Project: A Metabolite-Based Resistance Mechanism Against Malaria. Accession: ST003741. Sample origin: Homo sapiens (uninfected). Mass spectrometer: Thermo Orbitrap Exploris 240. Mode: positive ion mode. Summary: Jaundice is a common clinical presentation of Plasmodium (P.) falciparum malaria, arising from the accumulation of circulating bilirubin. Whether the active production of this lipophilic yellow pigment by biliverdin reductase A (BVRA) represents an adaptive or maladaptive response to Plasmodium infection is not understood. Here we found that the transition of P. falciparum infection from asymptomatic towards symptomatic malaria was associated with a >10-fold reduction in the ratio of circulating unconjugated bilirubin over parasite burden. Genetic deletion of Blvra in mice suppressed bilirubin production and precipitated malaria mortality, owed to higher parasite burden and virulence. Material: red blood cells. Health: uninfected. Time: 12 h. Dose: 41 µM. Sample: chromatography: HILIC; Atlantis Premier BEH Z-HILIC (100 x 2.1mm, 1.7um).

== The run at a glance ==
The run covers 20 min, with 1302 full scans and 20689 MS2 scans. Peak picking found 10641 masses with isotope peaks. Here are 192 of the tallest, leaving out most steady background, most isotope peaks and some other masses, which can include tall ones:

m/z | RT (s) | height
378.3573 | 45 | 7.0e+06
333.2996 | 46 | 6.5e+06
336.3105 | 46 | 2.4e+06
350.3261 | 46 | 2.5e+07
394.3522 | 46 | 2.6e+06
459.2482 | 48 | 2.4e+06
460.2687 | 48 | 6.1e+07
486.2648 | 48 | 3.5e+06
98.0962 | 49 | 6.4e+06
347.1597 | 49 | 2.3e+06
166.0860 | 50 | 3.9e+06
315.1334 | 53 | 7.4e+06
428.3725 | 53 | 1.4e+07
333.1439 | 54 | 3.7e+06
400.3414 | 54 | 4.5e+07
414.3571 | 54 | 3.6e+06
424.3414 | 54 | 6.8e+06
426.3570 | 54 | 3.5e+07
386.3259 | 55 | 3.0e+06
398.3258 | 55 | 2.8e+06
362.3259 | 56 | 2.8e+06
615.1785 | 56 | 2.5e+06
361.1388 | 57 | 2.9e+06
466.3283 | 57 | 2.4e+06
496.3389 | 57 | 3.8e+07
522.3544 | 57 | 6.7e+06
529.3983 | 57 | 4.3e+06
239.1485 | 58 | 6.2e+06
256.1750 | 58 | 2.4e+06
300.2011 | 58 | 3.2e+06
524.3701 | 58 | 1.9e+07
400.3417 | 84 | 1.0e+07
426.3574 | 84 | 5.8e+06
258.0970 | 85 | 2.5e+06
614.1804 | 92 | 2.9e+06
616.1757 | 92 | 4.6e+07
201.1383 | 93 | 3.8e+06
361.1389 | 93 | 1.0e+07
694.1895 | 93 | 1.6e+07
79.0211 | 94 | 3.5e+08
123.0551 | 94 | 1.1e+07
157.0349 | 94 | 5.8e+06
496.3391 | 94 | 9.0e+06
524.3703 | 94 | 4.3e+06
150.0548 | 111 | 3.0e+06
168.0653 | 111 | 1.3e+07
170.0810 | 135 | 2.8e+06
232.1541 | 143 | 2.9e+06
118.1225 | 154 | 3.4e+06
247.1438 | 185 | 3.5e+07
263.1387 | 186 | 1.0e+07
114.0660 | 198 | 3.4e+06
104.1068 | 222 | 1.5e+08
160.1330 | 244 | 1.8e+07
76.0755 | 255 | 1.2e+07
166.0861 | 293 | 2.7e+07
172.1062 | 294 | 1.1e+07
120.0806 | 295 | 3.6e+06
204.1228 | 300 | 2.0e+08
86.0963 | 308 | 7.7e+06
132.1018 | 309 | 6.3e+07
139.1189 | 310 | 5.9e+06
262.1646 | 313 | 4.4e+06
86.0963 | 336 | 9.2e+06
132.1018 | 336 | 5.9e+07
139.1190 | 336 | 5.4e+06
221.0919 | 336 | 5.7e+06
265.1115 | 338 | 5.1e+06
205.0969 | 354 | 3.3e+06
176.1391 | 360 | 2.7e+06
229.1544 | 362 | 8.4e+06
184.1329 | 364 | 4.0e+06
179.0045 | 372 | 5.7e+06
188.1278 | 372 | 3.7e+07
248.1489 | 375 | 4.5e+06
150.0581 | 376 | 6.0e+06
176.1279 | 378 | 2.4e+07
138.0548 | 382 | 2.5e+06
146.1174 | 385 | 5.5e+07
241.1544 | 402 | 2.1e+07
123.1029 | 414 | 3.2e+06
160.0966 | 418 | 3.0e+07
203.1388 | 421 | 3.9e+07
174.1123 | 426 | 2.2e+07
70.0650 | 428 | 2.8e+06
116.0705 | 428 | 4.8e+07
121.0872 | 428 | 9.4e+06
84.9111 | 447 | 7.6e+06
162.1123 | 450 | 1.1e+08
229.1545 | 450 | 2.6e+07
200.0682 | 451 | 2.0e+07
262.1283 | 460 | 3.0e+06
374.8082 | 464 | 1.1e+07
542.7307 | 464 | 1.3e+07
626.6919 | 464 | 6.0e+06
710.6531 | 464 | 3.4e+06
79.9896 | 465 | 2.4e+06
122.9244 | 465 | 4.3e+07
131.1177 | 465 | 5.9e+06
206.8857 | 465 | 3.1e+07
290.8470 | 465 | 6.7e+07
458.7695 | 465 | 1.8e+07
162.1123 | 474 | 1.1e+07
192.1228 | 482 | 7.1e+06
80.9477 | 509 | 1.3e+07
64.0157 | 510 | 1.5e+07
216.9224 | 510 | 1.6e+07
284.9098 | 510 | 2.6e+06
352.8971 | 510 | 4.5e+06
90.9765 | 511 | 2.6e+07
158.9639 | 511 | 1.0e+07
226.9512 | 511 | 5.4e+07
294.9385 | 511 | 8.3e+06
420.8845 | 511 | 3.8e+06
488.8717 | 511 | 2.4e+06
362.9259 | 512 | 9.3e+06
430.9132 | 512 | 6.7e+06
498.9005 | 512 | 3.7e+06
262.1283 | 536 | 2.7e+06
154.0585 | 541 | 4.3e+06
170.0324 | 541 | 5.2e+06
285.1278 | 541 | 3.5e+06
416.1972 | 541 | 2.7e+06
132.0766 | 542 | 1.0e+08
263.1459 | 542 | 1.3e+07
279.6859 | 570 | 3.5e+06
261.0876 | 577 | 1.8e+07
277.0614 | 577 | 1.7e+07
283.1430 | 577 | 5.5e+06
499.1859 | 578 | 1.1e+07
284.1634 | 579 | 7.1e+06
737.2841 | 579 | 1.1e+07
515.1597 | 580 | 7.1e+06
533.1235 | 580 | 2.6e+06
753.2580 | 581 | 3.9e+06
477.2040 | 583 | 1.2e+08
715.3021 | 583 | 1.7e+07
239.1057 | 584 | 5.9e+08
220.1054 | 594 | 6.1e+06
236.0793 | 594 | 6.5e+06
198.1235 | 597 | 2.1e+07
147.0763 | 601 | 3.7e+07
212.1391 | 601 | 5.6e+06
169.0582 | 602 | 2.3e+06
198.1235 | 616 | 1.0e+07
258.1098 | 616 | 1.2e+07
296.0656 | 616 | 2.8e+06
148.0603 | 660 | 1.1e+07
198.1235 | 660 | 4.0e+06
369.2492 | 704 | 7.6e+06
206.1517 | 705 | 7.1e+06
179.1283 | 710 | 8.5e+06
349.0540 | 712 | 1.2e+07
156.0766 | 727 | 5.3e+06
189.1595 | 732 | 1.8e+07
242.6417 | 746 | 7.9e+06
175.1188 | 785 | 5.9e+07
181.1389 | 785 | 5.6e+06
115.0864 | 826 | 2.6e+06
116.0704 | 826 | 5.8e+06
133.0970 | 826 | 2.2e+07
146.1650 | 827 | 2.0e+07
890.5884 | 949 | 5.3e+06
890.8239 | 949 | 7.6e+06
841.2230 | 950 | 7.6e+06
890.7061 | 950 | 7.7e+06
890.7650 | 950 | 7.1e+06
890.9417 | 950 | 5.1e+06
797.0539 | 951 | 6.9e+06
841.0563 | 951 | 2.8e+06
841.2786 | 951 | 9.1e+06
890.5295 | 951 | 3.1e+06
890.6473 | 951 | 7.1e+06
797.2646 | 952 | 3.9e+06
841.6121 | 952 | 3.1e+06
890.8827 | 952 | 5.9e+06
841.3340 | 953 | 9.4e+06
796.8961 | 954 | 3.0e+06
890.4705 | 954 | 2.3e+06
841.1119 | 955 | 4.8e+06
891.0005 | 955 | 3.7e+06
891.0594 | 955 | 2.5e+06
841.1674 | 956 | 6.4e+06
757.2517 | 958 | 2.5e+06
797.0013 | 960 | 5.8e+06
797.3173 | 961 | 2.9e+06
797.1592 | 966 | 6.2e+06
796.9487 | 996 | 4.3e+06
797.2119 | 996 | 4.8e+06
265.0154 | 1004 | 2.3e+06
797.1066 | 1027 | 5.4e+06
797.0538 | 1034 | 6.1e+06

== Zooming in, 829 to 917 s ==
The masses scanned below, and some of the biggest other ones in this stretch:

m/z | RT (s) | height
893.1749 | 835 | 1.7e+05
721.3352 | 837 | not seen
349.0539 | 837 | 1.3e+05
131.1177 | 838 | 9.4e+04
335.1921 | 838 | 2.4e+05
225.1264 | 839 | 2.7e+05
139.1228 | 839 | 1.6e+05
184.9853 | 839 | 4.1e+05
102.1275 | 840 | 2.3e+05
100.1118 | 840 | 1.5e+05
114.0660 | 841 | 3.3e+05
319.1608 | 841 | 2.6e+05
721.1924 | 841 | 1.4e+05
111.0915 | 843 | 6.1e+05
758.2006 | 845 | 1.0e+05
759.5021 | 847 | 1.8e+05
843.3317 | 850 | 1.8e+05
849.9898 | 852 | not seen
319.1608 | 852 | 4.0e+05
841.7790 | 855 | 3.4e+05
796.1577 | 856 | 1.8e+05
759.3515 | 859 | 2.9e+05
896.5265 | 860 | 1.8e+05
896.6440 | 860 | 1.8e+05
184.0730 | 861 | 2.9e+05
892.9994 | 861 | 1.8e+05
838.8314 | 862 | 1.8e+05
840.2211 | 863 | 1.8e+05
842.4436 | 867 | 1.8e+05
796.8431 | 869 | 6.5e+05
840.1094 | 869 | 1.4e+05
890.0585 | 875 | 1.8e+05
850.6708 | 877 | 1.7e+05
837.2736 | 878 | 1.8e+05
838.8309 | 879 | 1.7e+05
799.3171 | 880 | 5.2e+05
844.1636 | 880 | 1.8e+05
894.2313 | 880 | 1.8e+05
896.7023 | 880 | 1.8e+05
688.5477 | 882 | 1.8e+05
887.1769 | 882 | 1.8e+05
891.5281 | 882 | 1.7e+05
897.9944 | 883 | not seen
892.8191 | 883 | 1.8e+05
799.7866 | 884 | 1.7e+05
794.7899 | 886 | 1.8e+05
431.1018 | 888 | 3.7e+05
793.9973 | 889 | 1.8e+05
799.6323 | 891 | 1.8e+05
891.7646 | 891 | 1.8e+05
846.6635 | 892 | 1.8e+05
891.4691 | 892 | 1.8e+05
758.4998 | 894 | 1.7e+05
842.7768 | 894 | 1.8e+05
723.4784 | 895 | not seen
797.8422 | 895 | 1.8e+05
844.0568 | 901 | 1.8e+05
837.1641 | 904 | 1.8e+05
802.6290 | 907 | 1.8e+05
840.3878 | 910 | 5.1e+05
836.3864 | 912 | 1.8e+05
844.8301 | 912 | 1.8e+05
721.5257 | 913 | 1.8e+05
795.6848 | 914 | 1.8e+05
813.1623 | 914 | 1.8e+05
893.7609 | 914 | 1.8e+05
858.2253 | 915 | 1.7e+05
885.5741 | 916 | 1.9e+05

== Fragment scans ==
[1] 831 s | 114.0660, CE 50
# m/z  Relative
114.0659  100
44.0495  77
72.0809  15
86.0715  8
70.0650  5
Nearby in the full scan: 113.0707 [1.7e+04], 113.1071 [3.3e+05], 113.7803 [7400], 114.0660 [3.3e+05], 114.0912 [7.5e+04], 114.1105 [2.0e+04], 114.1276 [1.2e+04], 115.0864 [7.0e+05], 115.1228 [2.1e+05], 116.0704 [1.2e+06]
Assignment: Likely Creatinine, CN1CC(=O)NC1=N (C4H7N3O, [M+H]+). (p = 0.87). Likely class: Carboxylic acids and derivatives.
Fragment ions: 44.0495 C2H6N+ (C2H2N2O lost); 86.0715 C3H8N3+ (CO lost); 114.0659 precursor
Ranked candidates for C4H7N3O [M+H]+: Creatinine, CN1CC(=O)NC1=N: 87%; other: 13%

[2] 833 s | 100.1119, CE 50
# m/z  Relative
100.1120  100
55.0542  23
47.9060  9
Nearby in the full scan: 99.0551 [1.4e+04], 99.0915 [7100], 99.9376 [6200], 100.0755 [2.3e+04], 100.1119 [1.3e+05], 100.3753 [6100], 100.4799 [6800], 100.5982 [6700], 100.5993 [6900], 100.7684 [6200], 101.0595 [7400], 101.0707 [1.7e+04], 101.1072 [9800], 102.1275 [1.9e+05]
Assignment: Ion formula C6H14N+; adduct and structure open. A better scan would help confirm this. (p = 0.98).
Fragment ions: 55.0542 C4H7+ (C2H7N lost); 100.1120 precursor

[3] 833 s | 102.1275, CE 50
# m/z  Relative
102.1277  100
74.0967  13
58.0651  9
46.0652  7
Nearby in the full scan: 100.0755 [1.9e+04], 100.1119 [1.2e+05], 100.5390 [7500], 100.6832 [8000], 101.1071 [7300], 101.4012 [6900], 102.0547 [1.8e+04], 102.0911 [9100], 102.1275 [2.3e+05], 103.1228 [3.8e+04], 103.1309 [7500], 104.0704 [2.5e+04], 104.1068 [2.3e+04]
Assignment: Likely Triethylamine, CCN(CC)CC (C6H15N, [M+H]+). (p = 0.71).
Fragment ions: 46.0652 C2H8N+ (C4H8 lost); 58.0651 C3H8N+ (C3H8 lost); 74.0967 C4H12N+ (C2H4 lost); 102.1277 precursor
Ranked candidates for C6H15N [M+H]+: Triethylamine, CCN(CC)CC: 71%; other: 29%

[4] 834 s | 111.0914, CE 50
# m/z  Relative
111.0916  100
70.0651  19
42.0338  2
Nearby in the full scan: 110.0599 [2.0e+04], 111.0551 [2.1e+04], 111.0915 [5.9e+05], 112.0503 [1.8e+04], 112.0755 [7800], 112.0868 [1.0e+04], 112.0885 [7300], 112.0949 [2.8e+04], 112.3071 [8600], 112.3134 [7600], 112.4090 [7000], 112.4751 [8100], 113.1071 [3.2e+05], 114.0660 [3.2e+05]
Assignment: Ion formula C6H11N2+; adduct and structure open. A better scan would help confirm this. (p = 0.97).
Fragment ions: 42.0338 C2H4N+ (C4H7N lost); 70.0651 C4H8N+ (C2H3N lost); 111.0916 precursor

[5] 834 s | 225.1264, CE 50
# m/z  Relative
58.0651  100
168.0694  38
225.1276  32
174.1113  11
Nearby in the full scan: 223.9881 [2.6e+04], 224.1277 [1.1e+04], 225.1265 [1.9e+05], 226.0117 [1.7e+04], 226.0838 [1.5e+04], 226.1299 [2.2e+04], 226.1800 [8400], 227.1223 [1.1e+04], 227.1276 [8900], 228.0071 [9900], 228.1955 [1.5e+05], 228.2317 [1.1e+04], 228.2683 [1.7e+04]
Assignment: Ion C8H21N2O3S+, likely [M+H]+ of C8H20N2O3S; structure open. (p = 0.72).
Fragment ions: 58.0651 C3H8N+; 168.0694 C5H14NO3S+ (C3H7N lost); 225.1276 precursor

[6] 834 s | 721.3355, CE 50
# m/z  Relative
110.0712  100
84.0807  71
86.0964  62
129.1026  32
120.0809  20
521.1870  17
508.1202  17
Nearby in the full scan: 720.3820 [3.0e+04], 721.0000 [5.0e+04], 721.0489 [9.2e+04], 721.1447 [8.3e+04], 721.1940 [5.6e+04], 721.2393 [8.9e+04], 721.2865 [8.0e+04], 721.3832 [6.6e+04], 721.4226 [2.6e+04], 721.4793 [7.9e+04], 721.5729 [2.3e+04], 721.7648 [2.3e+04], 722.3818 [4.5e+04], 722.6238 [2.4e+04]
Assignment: Low-mass fragments fit 129.1026 C6H13N2O+, 120.0809 C8H10N+, 110.0712 C5H8N3+, 86.0964 C5H12N+, 84.0807 C5H10N+. Possible markers: 120.0809 (phenylalanine immonium), 110.0712 (histidine immonium), 86.0964 (leucine or isoleucine immonium). No formula scored well. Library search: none.

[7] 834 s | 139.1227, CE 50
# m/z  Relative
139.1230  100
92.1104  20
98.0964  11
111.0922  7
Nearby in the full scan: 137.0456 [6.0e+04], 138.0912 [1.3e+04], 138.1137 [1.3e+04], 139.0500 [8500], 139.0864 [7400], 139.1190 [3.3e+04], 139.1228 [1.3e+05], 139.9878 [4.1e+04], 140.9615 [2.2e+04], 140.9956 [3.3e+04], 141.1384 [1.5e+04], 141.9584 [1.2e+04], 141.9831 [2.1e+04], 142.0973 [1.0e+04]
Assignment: Ion formula C8H15N2+; adduct and structure open.

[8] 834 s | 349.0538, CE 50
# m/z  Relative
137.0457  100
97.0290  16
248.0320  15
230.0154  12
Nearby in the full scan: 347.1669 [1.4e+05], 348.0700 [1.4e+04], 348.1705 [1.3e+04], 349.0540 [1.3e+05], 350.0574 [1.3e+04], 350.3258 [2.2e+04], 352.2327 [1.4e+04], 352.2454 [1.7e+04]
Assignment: [M+H]+ of C10H13N4O8P; probably Inosine-5'-monophosphate, O=c1nc[nH]c2c1ncn2C1OC(COP(=O)(O)O)C(O)C1O or a near isomer. (p = 0.81).
Fragment ions: 97.0290 C5H5O2+; 137.0457 C5H5N4O+; 248.0320 C8H11NO6P+
Ranked candidates for C10H13N4O8P [M+H]+: Inosine-5'-monophosphate, O=c1nc[nH]c2c1ncn2C1OC(COP(=O)(O)O)C(O)C1O: 49%; Inosine 2'-phosphate, O=c1nc[nH]c2c1ncn2C1OC(CO)C(O)C1OP(=O)(O)O: 5%; O=P(O)(O)OCC1OC(n2cnc3nc(O)ncc32)C(O)C1O: 5%; other: 41%

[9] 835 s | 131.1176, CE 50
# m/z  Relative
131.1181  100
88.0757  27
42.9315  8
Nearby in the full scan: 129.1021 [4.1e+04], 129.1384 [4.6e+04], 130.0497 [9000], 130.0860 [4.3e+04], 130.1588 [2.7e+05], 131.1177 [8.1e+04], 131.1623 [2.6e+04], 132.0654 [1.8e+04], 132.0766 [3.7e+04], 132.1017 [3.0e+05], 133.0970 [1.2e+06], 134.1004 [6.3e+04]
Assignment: Ion C6H15N2O+, likely [M+H]+ of C6H14N2O; structure open. A better scan would help confirm this. (p = 0.82).
Fragment ions: 88.0757 C4H10NO+ (C2H5N lost); 131.1181 precursor
Ranked candidates for C6H14N2O [M+H]+: 1-Piperazineethanol, OCCN1CCNCC1: 23%; other: 77%

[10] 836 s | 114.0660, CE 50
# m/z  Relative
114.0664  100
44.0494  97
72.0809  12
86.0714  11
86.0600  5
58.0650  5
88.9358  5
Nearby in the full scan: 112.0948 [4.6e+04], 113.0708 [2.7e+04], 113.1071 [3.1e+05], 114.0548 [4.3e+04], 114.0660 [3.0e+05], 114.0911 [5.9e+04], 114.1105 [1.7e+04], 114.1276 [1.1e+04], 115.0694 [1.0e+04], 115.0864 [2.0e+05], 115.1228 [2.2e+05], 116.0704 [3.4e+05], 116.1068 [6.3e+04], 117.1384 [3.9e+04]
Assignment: Likely Creatinine, CN1CC(=O)NC1=N (C4H7N3O, [M+H]+). (p = 0.87).
Fragment ions: 44.0494 C2H6N+ (C2H2N2O lost); 58.0650 C3H8N+ (CN2O lost); 86.0714 C3H8N3+ (CO lost); 114.0664 precursor
Ranked candidates for C4H7N3O [M+H]+: Creatinine, CN1CC(=O)NC1=N: 87%; other: 13%

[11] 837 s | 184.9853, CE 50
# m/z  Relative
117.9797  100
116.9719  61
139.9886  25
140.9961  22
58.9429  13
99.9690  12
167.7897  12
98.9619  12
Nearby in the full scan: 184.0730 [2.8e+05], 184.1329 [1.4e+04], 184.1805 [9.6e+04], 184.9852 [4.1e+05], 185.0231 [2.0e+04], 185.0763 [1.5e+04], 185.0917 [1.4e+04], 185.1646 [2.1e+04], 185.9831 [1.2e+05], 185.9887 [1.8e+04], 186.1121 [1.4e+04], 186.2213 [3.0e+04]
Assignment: Likely inorganic or metal-containing ion. (p = 0.80)

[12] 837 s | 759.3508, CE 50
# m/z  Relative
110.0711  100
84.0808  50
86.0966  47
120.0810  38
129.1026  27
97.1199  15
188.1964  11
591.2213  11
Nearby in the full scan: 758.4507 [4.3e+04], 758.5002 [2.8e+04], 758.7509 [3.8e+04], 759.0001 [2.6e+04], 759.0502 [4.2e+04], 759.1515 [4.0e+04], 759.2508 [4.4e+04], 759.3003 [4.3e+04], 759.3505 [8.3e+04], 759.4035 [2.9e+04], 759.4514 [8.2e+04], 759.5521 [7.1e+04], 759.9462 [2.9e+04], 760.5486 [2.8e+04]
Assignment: Low-mass fragments fit 129.1026 C6H13N2O+, 120.0810 C8H10N+, 110.0711 C5H8N3+, 86.0966 C5H12N+, 84.0808 C5H10N+. Possible markers: 120.0810 (phenylalanine immonium), 110.0711 (histidine immonium), 86.0966 (leucine or isoleucine immonium). No formula scored well. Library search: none. The spectrum may be mixed.

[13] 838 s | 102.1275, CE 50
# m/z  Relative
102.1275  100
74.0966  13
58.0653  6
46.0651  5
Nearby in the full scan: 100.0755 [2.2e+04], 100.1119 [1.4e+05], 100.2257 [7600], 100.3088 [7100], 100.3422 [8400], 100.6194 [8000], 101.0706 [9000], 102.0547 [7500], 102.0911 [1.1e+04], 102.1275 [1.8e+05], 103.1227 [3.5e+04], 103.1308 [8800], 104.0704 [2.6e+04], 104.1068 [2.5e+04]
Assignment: Likely Triethylamine, CCN(CC)CC (C6H15N, [M+H]+). (p = 0.71).
Fragment ions: 46.0651 C2H8N+ (C4H8 lost); 58.0653 C3H8N+ (C3H8 lost); 74.0966 C4H12N+ (C2H4 lost); 102.1275 precursor
Ranked candidates for C6H15N [M+H]+: Triethylamine, CCN(CC)CC: 71%; other: 29%

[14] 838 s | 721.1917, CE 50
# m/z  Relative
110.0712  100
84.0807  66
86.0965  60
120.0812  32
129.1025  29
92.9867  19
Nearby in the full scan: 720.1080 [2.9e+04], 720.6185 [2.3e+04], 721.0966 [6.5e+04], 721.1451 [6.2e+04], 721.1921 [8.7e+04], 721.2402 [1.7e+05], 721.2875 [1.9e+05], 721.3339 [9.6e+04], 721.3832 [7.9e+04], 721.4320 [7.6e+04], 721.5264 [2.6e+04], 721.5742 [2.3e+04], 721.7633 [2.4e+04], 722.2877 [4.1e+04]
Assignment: Low-mass fragments fit 129.1025 C6H13N2O+, 110.0712 C5H8N3+, 86.0965 C5H12N+, 84.0807 C5H10N+. Possible markers: 110.0712 (histidine immonium), 86.0965 (leucine or isoleucine immonium), 84.0807 (lysine or pipecolate immonium). No formula scored well. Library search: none. The spectrum may be mixed.

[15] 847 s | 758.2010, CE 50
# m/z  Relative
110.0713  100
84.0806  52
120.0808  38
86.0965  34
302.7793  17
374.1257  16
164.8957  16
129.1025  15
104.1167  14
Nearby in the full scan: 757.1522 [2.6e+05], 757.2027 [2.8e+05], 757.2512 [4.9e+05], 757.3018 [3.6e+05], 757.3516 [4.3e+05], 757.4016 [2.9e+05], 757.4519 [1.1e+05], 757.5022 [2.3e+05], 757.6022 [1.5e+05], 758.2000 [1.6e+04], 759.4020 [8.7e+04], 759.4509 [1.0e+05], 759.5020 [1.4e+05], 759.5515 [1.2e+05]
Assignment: Low-mass fragments fit 129.1025 C6H13N2O+, 120.0808 C8H10N+, 110.0713 C5H8N3+, 86.0965 C5H12N+, 84.0806 C5H10N+. Possible markers: 120.0808 (phenylalanine immonium), 110.0713 (histidine immonium), 86.0965 (leucine or isoleucine immonium). No formula scored well. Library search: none. The spectrum may be mixed.

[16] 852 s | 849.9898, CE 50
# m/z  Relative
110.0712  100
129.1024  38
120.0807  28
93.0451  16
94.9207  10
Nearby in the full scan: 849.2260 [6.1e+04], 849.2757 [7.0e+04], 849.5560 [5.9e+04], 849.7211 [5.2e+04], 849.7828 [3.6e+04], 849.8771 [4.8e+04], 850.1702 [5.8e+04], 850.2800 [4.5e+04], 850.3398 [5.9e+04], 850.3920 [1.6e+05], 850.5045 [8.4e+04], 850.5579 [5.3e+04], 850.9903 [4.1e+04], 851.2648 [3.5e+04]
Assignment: Low-mass fragments fit 129.1024 C6H13N2O+, 120.0807 C8H10N+, 110.0712 C5H8N3+, 93.0451 C5H5N2+. Possible markers: 120.0807 (phenylalanine immonium), 110.0712 (histidine immonium). No formula scored well. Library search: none.

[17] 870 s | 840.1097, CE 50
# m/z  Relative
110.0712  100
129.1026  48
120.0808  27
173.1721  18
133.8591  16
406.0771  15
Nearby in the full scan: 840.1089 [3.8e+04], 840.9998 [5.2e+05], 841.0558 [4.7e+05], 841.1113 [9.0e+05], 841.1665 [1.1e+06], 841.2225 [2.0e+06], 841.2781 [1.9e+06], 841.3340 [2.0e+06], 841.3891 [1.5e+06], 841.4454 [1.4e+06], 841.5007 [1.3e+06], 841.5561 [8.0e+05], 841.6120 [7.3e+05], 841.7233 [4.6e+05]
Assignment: Low-mass fragments fit 129.1026 C6H13N2O+, 120.0808 C8H10N+, 110.0712 C5H8N3+. Possible markers: 120.0808 (phenylalanine immonium), 110.0712 (histidine immonium). No formula scored well. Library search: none. The spectrum may be mixed.

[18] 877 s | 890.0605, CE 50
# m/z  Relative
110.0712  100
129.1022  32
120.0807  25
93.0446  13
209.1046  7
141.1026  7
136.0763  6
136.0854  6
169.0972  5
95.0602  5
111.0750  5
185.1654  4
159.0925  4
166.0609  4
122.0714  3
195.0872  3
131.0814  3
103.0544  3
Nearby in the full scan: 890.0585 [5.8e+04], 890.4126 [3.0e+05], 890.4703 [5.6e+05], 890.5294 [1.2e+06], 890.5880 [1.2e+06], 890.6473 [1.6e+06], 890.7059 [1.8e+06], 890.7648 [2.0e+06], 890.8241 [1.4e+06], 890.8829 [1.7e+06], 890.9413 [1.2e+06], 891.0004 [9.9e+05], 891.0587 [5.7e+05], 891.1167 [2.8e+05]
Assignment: Low-mass fragments fit 169.0972 C8H13N2O2+, 141.1026 C7H13N2O+, 129.1022 C6H13N2O+, 120.0807 C8H10N+, 110.0712 C5H8N3+, 95.0602 C5H7N2+, 93.0446 C5H5N2+. Possible markers: 120.0807 (phenylalanine immonium), 110.0712 (histidine immonium). No formula scored well. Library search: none. The spectrum may be mixed.

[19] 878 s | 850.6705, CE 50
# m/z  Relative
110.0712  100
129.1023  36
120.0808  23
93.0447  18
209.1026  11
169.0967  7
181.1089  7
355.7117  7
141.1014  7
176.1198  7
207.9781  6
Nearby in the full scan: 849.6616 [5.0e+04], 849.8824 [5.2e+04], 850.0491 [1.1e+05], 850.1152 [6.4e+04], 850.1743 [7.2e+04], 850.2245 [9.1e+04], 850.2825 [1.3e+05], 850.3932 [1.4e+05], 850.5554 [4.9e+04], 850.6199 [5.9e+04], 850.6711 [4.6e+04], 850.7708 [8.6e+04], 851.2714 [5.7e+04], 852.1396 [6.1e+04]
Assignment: Low-mass fragments fit 169.0967 C8H13N2O2+, 129.1023 C6H13N2O+, 120.0808 C8H10N+, 110.0712 C5H8N3+, 93.0447 C5H5N2+. Possible markers: 120.0808 (phenylalanine immonium), 110.0712 (histidine immonium). No formula scored well. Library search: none. The spectrum may be mixed.

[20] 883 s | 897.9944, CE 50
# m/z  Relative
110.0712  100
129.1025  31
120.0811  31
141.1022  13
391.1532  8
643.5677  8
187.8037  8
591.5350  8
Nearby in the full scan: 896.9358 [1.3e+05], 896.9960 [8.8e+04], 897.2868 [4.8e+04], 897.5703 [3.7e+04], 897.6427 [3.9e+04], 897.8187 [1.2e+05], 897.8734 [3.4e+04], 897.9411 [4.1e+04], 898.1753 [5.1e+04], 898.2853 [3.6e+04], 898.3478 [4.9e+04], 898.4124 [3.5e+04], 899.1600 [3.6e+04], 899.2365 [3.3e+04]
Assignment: Low-mass fragments fit 141.1022 C7H13N2O+, 129.1025 C6H13N2O+, 120.0811 C8H10N+, 110.0712 C5H8N3+. Possible markers: 120.0811 (phenylalanine immonium), 110.0712 (histidine immonium). No formula scored well. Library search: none.

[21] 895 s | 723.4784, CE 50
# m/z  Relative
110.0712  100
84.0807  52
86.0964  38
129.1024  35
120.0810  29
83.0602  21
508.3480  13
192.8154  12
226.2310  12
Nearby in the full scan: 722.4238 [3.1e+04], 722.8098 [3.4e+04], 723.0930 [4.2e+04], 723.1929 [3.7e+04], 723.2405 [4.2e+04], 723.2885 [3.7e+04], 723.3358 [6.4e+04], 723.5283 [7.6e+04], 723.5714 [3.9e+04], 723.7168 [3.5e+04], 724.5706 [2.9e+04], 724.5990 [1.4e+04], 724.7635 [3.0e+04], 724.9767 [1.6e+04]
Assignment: Low-mass fragments fit 129.1024 C6H13N2O+, 120.0810 C8H10N+, 110.0712 C5H8N3+, 86.0964 C5H12N+, 84.0807 C5H10N+, 83.0602 C4H7N2+. Possible markers: 120.0810 (phenylalanine immonium), 110.0712 (histidine immonium), 86.0964 (leucine or isoleucine immonium). No formula scored well. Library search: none.

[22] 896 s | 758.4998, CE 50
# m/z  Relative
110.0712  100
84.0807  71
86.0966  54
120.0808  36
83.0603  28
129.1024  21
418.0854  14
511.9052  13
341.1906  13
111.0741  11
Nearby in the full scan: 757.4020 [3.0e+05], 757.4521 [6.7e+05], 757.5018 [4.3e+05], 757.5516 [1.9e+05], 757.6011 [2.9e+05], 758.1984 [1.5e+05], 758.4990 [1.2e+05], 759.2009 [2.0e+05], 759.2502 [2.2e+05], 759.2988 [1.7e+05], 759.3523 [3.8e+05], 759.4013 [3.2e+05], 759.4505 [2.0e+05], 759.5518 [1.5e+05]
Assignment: Low-mass fragments fit 129.1024 C6H13N2O+, 120.0808 C8H10N+, 110.0712 C5H8N3+, 86.0966 C5H12N+, 84.0807 C5H10N+, 83.0603 C4H7N2+. Possible markers: 120.0808 (phenylalanine immonium), 110.0712 (histidine immonium), 86.0966 (leucine or isoleucine immonium). No formula scored well. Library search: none. The spectrum may be mixed.

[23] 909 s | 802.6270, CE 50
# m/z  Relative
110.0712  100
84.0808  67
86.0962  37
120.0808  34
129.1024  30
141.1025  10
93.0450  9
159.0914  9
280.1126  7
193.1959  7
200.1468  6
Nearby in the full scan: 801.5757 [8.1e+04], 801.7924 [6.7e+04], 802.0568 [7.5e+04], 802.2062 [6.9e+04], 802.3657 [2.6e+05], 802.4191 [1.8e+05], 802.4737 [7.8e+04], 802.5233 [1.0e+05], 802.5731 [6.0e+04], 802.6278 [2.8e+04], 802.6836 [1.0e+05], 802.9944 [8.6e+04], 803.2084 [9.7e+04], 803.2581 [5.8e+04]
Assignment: Low-mass fragments fit 159.0914 C10H11N2+, 141.1025 C7H13N2O+, 129.1024 C6H13N2O+, 120.0808 C8H10N+, 110.0712 C5H8N3+, 93.0450 C5H5N2+, 86.0962 C5H12N+, 84.0808 C5H10N+. Possible markers: 120.0808 (phenylalanine immonium), 110.0712 (histidine immonium), 86.0962 (leucine or isoleucine immonium). No formula scored well. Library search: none. The spectrum may be mixed.

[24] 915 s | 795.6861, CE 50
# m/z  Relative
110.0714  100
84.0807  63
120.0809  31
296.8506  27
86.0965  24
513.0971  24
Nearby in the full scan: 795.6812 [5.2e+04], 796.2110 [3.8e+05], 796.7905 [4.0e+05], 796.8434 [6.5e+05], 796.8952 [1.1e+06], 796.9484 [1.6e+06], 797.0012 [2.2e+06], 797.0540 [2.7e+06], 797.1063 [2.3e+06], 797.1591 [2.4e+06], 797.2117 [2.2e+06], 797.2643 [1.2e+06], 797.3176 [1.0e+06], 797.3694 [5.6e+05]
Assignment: Low-mass fragments fit 120.0809 C8H10N+, 110.0714 C5H8N3+, 86.0965 C5H12N+, 84.0807 C5H10N+. Possible markers: 120.0809 (phenylalanine immonium), 110.0714 (histidine immonium), 86.0965 (leucine or isoleucine immonium). No formula scored well. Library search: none. The spectrum may be mixed.

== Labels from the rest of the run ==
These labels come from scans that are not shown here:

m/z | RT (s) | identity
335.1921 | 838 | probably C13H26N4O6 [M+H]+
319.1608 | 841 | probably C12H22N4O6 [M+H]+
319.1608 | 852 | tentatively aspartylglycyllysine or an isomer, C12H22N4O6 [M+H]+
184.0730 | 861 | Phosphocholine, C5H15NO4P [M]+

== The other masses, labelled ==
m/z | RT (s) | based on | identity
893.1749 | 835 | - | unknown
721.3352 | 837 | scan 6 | unknown
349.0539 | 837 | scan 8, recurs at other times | likely Inosine-5'-monophosphate or an isomer, C10H13N4O8P [M+H]+ (perhaps background, or a peak's tail)
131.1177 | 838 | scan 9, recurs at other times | probably C6H14N2O [M+H]+ (perhaps background, or a peak's tail)
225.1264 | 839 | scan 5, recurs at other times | probably C8H20N2O3S [M+H]+ (perhaps background, or a peak's tail)
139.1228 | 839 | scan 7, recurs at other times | probably C8H15N2+ (perhaps background, or a peak's tail)
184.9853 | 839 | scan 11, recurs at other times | probably an inorganic or metal-containing ion (perhaps background, or a peak's tail)
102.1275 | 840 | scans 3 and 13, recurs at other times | likely Triethylamine, C6H15N [M+H]+, usually a lab contaminant (perhaps background, or a peak's tail)
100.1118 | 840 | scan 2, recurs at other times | probably C6H14N+ (perhaps background, or a peak's tail)
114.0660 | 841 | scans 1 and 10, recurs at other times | likely Creatinine, C4H7N3O [M+H]+ (perhaps background, or a peak's tail)
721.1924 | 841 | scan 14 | unknown
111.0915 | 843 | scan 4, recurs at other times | probably C6H11N2+ (perhaps background, or a peak's tail)
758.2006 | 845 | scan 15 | unknown
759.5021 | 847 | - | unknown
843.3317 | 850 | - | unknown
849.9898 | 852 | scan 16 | unknown
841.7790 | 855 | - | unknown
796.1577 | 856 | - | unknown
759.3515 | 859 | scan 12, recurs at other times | unknown (perhaps background, or a peak's tail)
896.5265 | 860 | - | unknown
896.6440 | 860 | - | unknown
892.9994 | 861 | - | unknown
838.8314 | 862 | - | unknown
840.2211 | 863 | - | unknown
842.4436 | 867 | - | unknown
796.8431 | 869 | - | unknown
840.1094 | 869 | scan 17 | unknown
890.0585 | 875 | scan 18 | unknown
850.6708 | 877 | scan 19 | unknown
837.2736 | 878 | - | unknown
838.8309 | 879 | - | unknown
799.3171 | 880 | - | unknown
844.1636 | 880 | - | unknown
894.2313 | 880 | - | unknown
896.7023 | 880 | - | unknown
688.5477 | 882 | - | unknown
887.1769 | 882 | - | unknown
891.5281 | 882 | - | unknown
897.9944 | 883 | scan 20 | unknown
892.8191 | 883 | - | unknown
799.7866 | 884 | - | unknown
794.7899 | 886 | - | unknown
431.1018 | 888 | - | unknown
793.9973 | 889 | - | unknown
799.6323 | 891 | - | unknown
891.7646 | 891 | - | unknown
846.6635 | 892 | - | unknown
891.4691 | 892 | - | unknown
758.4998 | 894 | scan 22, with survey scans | probably an isotope peak of 758.0013
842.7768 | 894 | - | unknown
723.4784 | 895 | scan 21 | unknown
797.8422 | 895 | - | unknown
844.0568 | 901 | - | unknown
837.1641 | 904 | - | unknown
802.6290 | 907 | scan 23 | unknown
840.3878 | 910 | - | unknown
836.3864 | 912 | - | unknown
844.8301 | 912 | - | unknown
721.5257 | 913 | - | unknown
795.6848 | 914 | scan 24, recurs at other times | unknown (perhaps background, or a peak's tail)
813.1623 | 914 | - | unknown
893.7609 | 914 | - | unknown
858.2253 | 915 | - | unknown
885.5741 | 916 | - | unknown